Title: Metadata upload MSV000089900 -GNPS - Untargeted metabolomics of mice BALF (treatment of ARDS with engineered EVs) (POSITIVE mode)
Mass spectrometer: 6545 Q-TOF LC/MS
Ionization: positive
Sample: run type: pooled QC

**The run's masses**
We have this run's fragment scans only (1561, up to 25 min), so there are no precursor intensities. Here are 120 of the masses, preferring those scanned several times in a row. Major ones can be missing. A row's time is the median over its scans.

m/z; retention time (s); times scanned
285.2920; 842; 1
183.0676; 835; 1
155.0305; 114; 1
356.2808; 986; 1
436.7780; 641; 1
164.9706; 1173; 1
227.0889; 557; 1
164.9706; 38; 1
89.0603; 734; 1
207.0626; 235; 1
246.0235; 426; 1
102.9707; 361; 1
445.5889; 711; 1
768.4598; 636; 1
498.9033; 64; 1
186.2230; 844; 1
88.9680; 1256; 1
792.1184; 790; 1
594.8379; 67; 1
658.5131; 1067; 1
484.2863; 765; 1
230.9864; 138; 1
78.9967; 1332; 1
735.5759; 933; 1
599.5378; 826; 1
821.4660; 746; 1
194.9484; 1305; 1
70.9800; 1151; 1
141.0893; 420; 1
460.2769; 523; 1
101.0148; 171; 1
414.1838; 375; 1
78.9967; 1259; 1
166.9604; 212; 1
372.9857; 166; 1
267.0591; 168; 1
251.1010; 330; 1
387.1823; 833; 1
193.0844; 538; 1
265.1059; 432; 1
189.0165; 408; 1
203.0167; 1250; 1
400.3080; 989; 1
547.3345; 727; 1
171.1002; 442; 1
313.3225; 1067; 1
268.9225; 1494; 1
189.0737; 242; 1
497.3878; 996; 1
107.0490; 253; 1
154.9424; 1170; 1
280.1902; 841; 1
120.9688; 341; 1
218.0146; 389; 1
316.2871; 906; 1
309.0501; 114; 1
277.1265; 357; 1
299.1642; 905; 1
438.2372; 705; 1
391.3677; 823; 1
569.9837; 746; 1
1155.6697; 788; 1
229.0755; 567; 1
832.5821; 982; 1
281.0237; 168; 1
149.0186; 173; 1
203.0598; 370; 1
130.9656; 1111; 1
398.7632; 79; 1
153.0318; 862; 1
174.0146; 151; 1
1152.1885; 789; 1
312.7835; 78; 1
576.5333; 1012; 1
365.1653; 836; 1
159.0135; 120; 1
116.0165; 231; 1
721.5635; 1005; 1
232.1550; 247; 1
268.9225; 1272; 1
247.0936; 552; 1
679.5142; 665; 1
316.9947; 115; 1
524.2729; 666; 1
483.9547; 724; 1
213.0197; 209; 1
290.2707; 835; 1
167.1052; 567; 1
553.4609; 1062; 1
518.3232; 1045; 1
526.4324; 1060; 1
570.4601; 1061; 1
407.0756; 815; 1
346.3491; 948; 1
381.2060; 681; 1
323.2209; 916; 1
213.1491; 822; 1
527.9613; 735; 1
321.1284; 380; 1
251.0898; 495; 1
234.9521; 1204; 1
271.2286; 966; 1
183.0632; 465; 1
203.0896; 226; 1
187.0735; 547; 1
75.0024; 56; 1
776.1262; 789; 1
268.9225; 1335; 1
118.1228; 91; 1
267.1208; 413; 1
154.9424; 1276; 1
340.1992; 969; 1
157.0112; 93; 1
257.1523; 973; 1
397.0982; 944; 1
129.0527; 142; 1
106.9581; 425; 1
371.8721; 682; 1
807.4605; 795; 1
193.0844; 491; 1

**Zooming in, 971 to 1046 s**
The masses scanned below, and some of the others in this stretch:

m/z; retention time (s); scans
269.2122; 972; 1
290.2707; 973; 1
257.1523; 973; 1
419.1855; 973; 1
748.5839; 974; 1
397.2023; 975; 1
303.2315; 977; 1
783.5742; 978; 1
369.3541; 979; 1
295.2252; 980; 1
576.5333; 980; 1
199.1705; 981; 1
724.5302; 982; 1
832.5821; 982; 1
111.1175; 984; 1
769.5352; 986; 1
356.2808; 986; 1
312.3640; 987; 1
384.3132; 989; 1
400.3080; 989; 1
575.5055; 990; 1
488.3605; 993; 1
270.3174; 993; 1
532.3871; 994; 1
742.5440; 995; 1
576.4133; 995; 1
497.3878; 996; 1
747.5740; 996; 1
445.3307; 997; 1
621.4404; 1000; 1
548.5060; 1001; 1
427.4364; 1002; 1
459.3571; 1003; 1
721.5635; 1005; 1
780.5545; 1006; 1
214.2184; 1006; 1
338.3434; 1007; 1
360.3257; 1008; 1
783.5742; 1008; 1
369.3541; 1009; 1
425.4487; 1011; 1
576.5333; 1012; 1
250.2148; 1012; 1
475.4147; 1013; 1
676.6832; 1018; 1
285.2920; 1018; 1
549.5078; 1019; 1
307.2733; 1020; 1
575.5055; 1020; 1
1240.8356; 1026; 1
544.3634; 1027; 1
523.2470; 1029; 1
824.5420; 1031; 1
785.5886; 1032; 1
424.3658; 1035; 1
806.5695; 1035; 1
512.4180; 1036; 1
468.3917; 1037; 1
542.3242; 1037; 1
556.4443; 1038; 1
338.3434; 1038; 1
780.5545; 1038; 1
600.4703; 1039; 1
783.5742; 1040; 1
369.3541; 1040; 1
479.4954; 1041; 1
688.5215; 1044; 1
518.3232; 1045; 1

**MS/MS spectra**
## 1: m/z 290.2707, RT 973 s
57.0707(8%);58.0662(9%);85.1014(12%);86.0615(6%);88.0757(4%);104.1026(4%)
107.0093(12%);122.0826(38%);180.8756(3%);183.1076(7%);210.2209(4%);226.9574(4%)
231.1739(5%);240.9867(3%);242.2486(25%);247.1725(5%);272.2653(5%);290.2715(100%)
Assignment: Ion C16H36NO3+, likely [M+H]+ of C16H35NO3; structure open.
Peak assignments: 57.0707 C4H9+; 58.0662 C3H8N+; 85.1014 C6H13+; 88.0757 C4H10NO+; 122.0826 C4H12NO3+ (loss of C12H24); 210.2209 C14H28N+; 242.2486 C15H32NO+ (loss of CH4O2); 290.2715 C16H36NO3+ precursor
Possible structures (probability): hydroxyhexadecanoate, CCCCCCCCCCCCCCC(O)C(=O)O as [M+NH4]+ 0.09; 2-(dihexylamino)-2-(hydroxymethyl)propane-1,3-diol, CCCCCCN(CCCCCC)C(CO)(CO)CO as [M+H]+ 0.03; not listed 0.88

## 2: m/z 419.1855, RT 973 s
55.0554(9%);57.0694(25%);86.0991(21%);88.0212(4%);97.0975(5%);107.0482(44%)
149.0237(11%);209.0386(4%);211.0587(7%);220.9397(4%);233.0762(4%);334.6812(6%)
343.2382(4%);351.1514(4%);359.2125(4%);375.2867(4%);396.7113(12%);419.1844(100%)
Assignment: Ion formula C24H28NaO5+; adduct and structure open. This ion alone may not settle the call.
Peak assignments: 55.0554 C4H7+; 57.0694 C4H9+; 107.0482 C5H8NaO+; 149.0237 C8H5O3+; 211.0587 C8H12NaO5+; 419.1844 C24H28NaO5+ precursor

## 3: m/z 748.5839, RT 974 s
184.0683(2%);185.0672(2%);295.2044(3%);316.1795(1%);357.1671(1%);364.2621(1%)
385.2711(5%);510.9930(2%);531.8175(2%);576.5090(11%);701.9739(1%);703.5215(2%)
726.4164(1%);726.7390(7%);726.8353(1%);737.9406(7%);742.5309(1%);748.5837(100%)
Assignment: Ion formula probably C41H83NO8P+. A better scan would help confirm this.

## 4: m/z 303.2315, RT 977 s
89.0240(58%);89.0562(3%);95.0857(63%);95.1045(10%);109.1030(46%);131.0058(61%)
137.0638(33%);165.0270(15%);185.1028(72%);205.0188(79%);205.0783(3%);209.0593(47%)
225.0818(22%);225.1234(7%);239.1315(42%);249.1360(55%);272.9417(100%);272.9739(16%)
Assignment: Ion formula C18H32NaO2+; adduct and structure open. This ion alone may not settle the call. Some main peaks are unassigned, so the spectrum may be mixed.

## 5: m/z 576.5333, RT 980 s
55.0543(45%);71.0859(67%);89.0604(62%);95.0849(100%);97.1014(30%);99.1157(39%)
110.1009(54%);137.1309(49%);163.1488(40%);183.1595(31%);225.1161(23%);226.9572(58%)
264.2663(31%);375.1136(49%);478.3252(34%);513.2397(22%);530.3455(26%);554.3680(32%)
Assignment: Not annotated.

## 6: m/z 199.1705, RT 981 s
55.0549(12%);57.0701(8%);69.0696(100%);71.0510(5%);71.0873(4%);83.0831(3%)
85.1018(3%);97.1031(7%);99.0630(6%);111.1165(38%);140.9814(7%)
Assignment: Ion formula C12H23O2+; adduct and structure open.
Peak assignments: 55.0549 C4H7+ (loss of C8H16O2); 57.0701 C4H9+ (loss of C8H14O2); 69.0696 C5H9+ (loss of C7H14O2); 111.1165 C8H15+ (loss of C4H8O2)
Possible structures for C12H24O3 [M+H-H2O]+ (probability): CC(C)C(=O)OCC(C)(C)C(O)C(C)C 0.16; not listed 0.84

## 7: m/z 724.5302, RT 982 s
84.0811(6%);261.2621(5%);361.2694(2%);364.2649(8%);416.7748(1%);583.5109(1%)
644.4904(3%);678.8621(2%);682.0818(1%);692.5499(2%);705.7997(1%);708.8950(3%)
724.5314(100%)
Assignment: Ion C41H75NO7P+, likely [M+H]+ of C41H74NO7P; structure open.

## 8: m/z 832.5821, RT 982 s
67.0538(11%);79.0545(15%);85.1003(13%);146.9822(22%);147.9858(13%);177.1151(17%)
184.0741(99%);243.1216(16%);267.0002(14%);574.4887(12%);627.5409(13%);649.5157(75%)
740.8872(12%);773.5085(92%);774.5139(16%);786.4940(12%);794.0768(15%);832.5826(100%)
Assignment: Mass differences fit C3H9N to 773.5085.

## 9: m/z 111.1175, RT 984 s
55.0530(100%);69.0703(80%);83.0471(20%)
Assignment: Ion formula C8H15+; adduct and structure open. A better scan would help confirm this.

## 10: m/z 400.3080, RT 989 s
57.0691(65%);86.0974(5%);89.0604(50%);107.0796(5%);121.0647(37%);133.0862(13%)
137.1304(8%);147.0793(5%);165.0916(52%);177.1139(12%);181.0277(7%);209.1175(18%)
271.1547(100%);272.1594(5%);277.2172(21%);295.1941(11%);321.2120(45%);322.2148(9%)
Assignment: Ion formula C22H42NO5+; adduct and structure open. Class: Benzene and substituted derivatives.
Peak assignments: 57.0691 C4H9+; 121.0647 C8H9O+; 165.0916 C10H13O2+; 209.1175 C12H17O3+; 271.1547 C14H23O5+ (loss of C8H19N)

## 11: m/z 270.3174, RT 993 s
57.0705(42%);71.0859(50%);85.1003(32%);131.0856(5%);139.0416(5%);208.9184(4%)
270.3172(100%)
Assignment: Ion formula C18H40N+; adduct and structure open. Class: Organonitrogen compounds.
Peak assignments: 57.0705 C4H9+; 71.0859 C5H11+ (loss of C13H29N); 85.1003 C6H13+ (loss of C12H27N); 270.3172 C18H40N+ precursor

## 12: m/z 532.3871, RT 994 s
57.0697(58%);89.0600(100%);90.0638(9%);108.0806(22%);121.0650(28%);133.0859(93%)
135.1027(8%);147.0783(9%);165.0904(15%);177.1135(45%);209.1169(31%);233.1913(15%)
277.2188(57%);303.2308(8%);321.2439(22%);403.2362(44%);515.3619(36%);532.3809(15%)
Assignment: Ion formula C28H54NO8+; adduct and structure open. Class: Benzene and substituted derivatives.
Peak assignments: 57.0697 C4H9+; 121.0650 C8H9O+; 135.1027 C6H15O3+; 165.0904 C10H13O2+; 209.1169 C12H17O3+; 233.1913 C16H25O+; 277.2188 C18H29O2+; 403.2362 C20H35O8+ (loss of C8H19N); 515.3619 C28H51O8+ (loss of NH3); 532.3809 C28H54NO8+ precursor

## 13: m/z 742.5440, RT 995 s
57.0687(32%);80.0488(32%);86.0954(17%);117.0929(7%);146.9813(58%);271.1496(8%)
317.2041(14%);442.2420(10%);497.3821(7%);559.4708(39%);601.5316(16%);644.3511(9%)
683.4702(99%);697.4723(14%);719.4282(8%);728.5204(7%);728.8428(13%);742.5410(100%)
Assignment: Mass differences fit C3H9N to 683.4702.

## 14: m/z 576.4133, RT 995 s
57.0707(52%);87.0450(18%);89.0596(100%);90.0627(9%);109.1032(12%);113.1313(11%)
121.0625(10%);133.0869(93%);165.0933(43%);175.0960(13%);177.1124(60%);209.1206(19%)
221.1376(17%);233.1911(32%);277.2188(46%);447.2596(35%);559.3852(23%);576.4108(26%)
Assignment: Ion formula C30H58NO9+; adduct and structure open.
Peak assignments: 57.0707 C4H9+; 87.0450 C4H7O2+; 89.0596 C4H9O2+; 133.0869 C6H13O3+; 175.0960 C8H15O4+; 177.1124 C8H17O4+; 209.1206 C15H15N+•; 221.1376 C10H21O5+; 233.1911 C16H25O+; 277.2188 C18H29O2+; 447.2596 C22H39O9+ (loss of C8H19N); 559.3852 C30H55O9+ (loss of NH3); 576.4108 C30H58NO9+ precursor

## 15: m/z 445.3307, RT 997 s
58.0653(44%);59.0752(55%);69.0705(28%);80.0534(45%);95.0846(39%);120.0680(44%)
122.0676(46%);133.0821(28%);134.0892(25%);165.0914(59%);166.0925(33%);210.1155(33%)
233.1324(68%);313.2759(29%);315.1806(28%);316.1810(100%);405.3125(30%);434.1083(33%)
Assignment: Unassigned.

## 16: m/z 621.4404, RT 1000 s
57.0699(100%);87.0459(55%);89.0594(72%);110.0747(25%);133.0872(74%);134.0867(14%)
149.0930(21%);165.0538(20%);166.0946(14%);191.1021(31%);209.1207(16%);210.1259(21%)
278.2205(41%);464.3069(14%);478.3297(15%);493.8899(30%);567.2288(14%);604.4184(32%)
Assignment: Ion C32H62NO10+, likely [M+NH4]+ of C32H58O10; structure open. The selected precursor is its M+1 isotope peak.

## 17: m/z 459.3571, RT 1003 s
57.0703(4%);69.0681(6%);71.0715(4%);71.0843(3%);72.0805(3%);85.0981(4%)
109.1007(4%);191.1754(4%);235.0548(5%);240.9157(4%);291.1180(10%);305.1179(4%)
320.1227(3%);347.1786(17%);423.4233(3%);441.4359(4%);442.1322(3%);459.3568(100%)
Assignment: No confident match or formula.

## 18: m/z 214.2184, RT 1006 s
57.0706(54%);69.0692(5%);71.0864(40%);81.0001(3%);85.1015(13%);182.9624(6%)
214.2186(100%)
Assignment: Ion formula C13H28NO+; adduct and structure open.
Peak assignments: 57.0706 C4H9+ (loss of C9H19NO); 69.0692 C5H9+ (loss of C8H19NO); 71.0864 C5H11+ (loss of C8H17NO); 85.1015 C6H13+ (loss of C7H15NO); 214.2186 C13H28NO+ precursor

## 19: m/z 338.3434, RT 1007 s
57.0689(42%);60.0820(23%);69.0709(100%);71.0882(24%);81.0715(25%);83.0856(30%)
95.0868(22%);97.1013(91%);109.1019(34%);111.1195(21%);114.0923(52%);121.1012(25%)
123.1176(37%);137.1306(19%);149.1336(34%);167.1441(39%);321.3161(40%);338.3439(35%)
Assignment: Ion C22H44NO+, likely [M+H]+ of C22H43NO; structure open.
Peak assignments: 57.0689 C4H9+; 60.0820 C3H10N+; 69.0709 C5H9+; 83.0856 C6H11+; 95.0868 C7H11+; 97.1013 C7H13+; 109.1019 C8H13+; 114.0923 C6H12NO+; 121.1012 C9H13+; 123.1176 C9H15+; 149.1336 C11H17+; 167.1441 C11H19O+ (loss of C11H25N); 321.3161 C22H41O+ (loss of NH3); 338.3439 C22H44NO+ precursor

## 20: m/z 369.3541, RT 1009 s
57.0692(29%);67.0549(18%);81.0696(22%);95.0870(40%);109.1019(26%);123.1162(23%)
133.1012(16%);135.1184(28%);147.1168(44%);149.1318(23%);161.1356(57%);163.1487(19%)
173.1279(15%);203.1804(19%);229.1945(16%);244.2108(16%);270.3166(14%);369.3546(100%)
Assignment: Ion formula probably C27H45+.

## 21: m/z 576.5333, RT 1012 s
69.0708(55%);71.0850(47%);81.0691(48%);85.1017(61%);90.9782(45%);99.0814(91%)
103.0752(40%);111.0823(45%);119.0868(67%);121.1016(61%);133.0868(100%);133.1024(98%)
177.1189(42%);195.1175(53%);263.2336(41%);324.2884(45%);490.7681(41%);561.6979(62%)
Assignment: Candidate ion formulas, none certain: C37H70NO3+, score 0.16.

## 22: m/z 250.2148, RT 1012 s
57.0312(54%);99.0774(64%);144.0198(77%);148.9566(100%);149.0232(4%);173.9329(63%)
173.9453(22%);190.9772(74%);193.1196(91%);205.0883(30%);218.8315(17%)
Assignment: Ion formula C14H29NNaO+; adduct and structure open. This ion alone may not settle the call. Some main peaks are unassigned, so the spectrum may be mixed.

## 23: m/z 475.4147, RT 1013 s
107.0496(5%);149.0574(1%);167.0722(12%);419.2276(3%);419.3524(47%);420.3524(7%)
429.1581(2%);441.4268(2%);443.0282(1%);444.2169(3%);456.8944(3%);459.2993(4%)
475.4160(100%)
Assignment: Ion C31H55O3+, likely [M+H]+ of C31H54O3; structure open. A better scan would help confirm this.
Peak assignments: 107.0496 C7H7O+; 419.3524 C27H47O3+ (loss of C4H8); 475.4160 C31H55O3+ precursor
Possible structures for C31H54O3 [M+H]+ (probability): octadecyl 3-(3-tert-butyl-4-hydroxyphenyl)propanoate, CCCCCCCCCCCCCCCCCCOC(=O)CCc1ccc(O)c(C(C)(C)C)c1 0.39; octadecyl 3-(3-butyl-4-hydroxyphenyl)propanoate, CCCCCCCCCCCCCCCCCCOC(=O)CCc1ccc(O)c(CCCC)c1 0.03; not listed 0.58

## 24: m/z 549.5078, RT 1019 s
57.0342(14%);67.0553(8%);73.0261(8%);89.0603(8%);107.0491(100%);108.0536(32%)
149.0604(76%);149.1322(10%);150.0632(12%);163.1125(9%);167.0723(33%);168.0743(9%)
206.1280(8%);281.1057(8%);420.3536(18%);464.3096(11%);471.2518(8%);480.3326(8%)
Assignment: No confident match or formula.

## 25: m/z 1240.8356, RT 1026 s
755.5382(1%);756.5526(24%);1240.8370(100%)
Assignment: Tentatively Cyclosporin C, CC=CCC(C)C(O)C1C(=O)NC(C(C)O)C(=O)N(C)CC(=O)N(C)C(CC(C)C)C(=O)NC(C(C)C)C(=O)N(C)C(CC(C)C)C(=O)NC(C)C(=O)NC(C)C(=O)N(C)C(CC(C)C)C(=O)N(C)C(CC(C)C)C(=O)N(C)C(C(C)C)C(=O)N1C or a related isomer (C62H111N11O13, [M+Na]+). A better scan would help confirm this.

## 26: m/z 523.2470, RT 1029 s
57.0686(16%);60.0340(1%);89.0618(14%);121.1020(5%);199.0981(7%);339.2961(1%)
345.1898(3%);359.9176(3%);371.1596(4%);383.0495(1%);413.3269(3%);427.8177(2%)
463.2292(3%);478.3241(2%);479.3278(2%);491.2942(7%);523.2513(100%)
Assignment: Ion formula probably C29H40KO6+. This ion alone may not settle the call.

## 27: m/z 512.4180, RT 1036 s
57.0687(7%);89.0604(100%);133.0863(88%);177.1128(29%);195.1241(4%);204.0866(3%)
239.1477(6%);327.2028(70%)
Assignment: Ion C26H58NO8+, likely [M+NH4]+ of C26H54O8; structure open. Class: Organooxygen compounds.
Peak assignments: 89.0604 C4H9O2+; 133.0863 C6H13O3+; 177.1128 C8H17O4+; 239.1477 C10H23O6+; 327.2028 C14H31O8+ (loss of C12H27N)

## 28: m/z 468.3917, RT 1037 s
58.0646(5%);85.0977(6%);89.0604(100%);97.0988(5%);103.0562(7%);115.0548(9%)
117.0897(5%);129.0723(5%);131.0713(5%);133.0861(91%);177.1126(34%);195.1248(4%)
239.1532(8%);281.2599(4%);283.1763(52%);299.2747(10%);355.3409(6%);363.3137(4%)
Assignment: Ion C24H54NO7+, likely [M+NH4]+ of C24H50O7; structure open. Class: Organooxygen compounds.
Peak assignments: 115.0548 C9H7+; 131.0713 C6H11O3+; 283.1763 C12H27O7+ (loss of C12H27N)
Possible structures for C24H50O7 [M+NH4]+ (probability): Hexaethylene glycol monododecyl ether, CCCCCCCCCCCCOCCOCCOCCOCCOCCOCCO 0.12; CCCCCCCCCCC(C)OCCOCCOCCOCCOCCOCCO (in silico) 0.06; CCCCCCCC(CCCC)OCCOCCOCCOCCOCCOCCO 0.04; not listed 0.78

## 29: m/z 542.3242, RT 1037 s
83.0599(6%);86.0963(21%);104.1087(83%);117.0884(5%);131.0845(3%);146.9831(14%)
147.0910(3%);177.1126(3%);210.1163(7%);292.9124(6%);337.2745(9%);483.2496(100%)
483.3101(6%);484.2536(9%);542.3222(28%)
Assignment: Ion C26H50NNaO7P+, likely [M+Na]+ of C26H50NO7P; structure open. Class: Glycerophospholipids.
Peak assignments: 86.0963 C5H12N+; 146.9831 C2H5NaO4P+; 483.2496 C23H41NaO7P+ (loss of C3H9N); 542.3222 C26H50NNaO7P+ precursor

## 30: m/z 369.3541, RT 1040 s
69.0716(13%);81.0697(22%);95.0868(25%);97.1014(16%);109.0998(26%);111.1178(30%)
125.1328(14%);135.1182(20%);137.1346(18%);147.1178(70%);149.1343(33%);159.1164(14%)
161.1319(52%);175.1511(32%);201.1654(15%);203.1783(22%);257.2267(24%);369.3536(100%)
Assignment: Tentatively Cholesterol, CC(C)CCCC(C)C1CCC2C3CC=C4CC(O)CCC4(C)C3CCC12C (C27H46O, [M+H-H2O]+). Class: Steroids and steroid derivatives.
Peak assignments: 81.0697 C6H9+; 95.0868 C7H11+; 97.1014 C7H13+; 111.1178 C8H15+; 125.1328 C9H17+; 135.1182 C10H15+; 147.1178 C11H15+; 159.1164 C12H15+; 161.1319 C12H17+; 201.1654 C15H21+ (loss of C12H24); 257.2267 C19H29+ (loss of C8H16); 369.3536 C27H45+ precursor
Possible structures for C27H46O [M+H-H2O]+ (probability): Cholesterol, CC(C)CCCC(C)C1CCC2C3CC=C4CC(O)CCC4(C)C3CCC12C 0.58; not listed 0.42

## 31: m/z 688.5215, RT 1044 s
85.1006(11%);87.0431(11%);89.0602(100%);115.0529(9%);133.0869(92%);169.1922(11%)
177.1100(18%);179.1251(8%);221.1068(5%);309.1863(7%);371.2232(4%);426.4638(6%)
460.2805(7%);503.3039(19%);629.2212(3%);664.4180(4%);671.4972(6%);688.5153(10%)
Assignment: Ion C34H74NO12+, likely [M+NH4]+ of C34H70O12; structure open. Class: Organooxygen compounds.
Peak assignments: 85.1006 C6H13+; 87.0431 C4H7O2+; 89.0602 C4H9O2+; 133.0869 C6H13O3+; 309.1863 C21H25O2+; 503.3039 C22H47O12+ (loss of C12H27N); 671.4972 C34H71O12+ (loss of NH3); 688.5153 C34H74NO12+ precursor
Possible structures for C34H70O12 [M+NH4]+ (probability): CCCCCCCCCCCCOCCOCCOCCOCCOCCOCCOCCOCCOCCOCCOCCO 0.36; CCCCCCCCCCC(C)OCCOCCOCCOCCOCCOCCOCCOCCOCCOCCOCCO (in silico) 0.04; not listed 0.60

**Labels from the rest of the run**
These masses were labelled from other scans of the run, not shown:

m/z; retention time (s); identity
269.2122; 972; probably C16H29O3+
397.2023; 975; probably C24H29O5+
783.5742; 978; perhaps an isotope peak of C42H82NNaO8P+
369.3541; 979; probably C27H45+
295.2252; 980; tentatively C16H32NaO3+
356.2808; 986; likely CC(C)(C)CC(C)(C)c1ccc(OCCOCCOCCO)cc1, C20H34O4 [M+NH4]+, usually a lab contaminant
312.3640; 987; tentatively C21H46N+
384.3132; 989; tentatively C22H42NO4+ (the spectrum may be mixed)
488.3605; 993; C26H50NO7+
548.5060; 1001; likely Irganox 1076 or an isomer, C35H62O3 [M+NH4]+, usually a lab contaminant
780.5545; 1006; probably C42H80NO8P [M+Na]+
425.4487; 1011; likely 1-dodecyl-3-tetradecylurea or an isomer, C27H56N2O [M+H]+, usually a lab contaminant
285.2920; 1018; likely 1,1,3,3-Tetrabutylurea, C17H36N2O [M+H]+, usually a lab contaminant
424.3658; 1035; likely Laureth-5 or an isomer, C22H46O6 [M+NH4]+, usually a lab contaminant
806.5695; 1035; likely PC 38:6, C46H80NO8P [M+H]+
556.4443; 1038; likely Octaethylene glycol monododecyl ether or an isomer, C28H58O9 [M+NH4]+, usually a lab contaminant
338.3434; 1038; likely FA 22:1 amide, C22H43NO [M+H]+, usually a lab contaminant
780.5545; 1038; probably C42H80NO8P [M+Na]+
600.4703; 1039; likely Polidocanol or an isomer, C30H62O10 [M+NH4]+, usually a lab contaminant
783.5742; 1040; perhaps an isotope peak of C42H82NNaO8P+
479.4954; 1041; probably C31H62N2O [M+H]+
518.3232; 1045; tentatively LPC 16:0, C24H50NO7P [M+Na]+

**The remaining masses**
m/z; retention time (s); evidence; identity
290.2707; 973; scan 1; probably C16H35NO3 [M+H]+
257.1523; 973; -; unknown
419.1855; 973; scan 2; probably C24H28NaO5+
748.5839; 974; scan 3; tentatively C41H83NO8P+
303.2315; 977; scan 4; probably C18H32NaO2+ (the spectrum may be mixed)
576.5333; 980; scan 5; unknown
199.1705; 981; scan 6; C12H23O2+
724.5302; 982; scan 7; probably C41H74NO7P [M+H]+
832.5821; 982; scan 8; unknown
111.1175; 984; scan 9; probably C8H15+
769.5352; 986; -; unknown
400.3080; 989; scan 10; C22H42NO5+
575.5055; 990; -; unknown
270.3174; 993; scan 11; C18H40N+
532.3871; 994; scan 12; C28H54NO8+
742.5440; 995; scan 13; unknown
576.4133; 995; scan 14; C30H58NO9+
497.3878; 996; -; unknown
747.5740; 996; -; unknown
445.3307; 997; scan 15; unknown
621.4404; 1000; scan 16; perhaps an isotope peak of C32H62NO10+
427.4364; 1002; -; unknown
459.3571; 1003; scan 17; unknown
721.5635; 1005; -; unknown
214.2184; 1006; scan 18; C13H28NO+
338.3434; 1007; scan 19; probably C22H43NO [M+H]+
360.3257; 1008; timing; probably [M+Na]+ of the molecule that gives 338.3434 (C22H43NO)
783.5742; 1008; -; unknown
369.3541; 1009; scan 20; tentatively C27H45+
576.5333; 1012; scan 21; unknown
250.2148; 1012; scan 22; probably C14H29NNaO+ (the spectrum may be mixed)
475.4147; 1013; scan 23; probably C31H54O3 [M+H]+
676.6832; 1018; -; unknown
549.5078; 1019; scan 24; unknown
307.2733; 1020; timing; probably [M+Na]+ of the molecule that gives 285.2920 (likely 1,1,3,3-Tetrabutylurea), usually a lab contaminant
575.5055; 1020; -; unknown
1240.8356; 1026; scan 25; tentatively Cyclosporin C or an isomer, C62H111N11O13 [M+Na]+
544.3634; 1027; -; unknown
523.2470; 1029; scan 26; tentatively C29H40KO6+
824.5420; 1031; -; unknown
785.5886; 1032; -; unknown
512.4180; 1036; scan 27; probably C26H54O8 [M+NH4]+, in a PEG-type series, so probably a contaminant
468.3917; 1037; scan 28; probably C24H50O7 [M+NH4]+, in a PEG-type series, so probably a contaminant
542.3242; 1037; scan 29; probably C26H50NO7P [M+Na]+
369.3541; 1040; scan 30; tentatively Cholesterol, C27H46O [M+H-H2O]+
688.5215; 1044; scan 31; probably C34H70O12 [M+NH4]+, in a PEG-type series, so probably a contaminant

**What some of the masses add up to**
- At 1007 s, 2 masses probably come from one molecule, C22H43NO: 338.3434 [M+H]+ and 360.3257 [M+Na]+.
- At 1018 s, 2 masses probably come from one molecule, likely 1,1,3,3-Tetrabutylurea (C17H36N2O), usually a lab contaminant: 285.2920 [M+H]+ and 307.2733 [M+Na]+.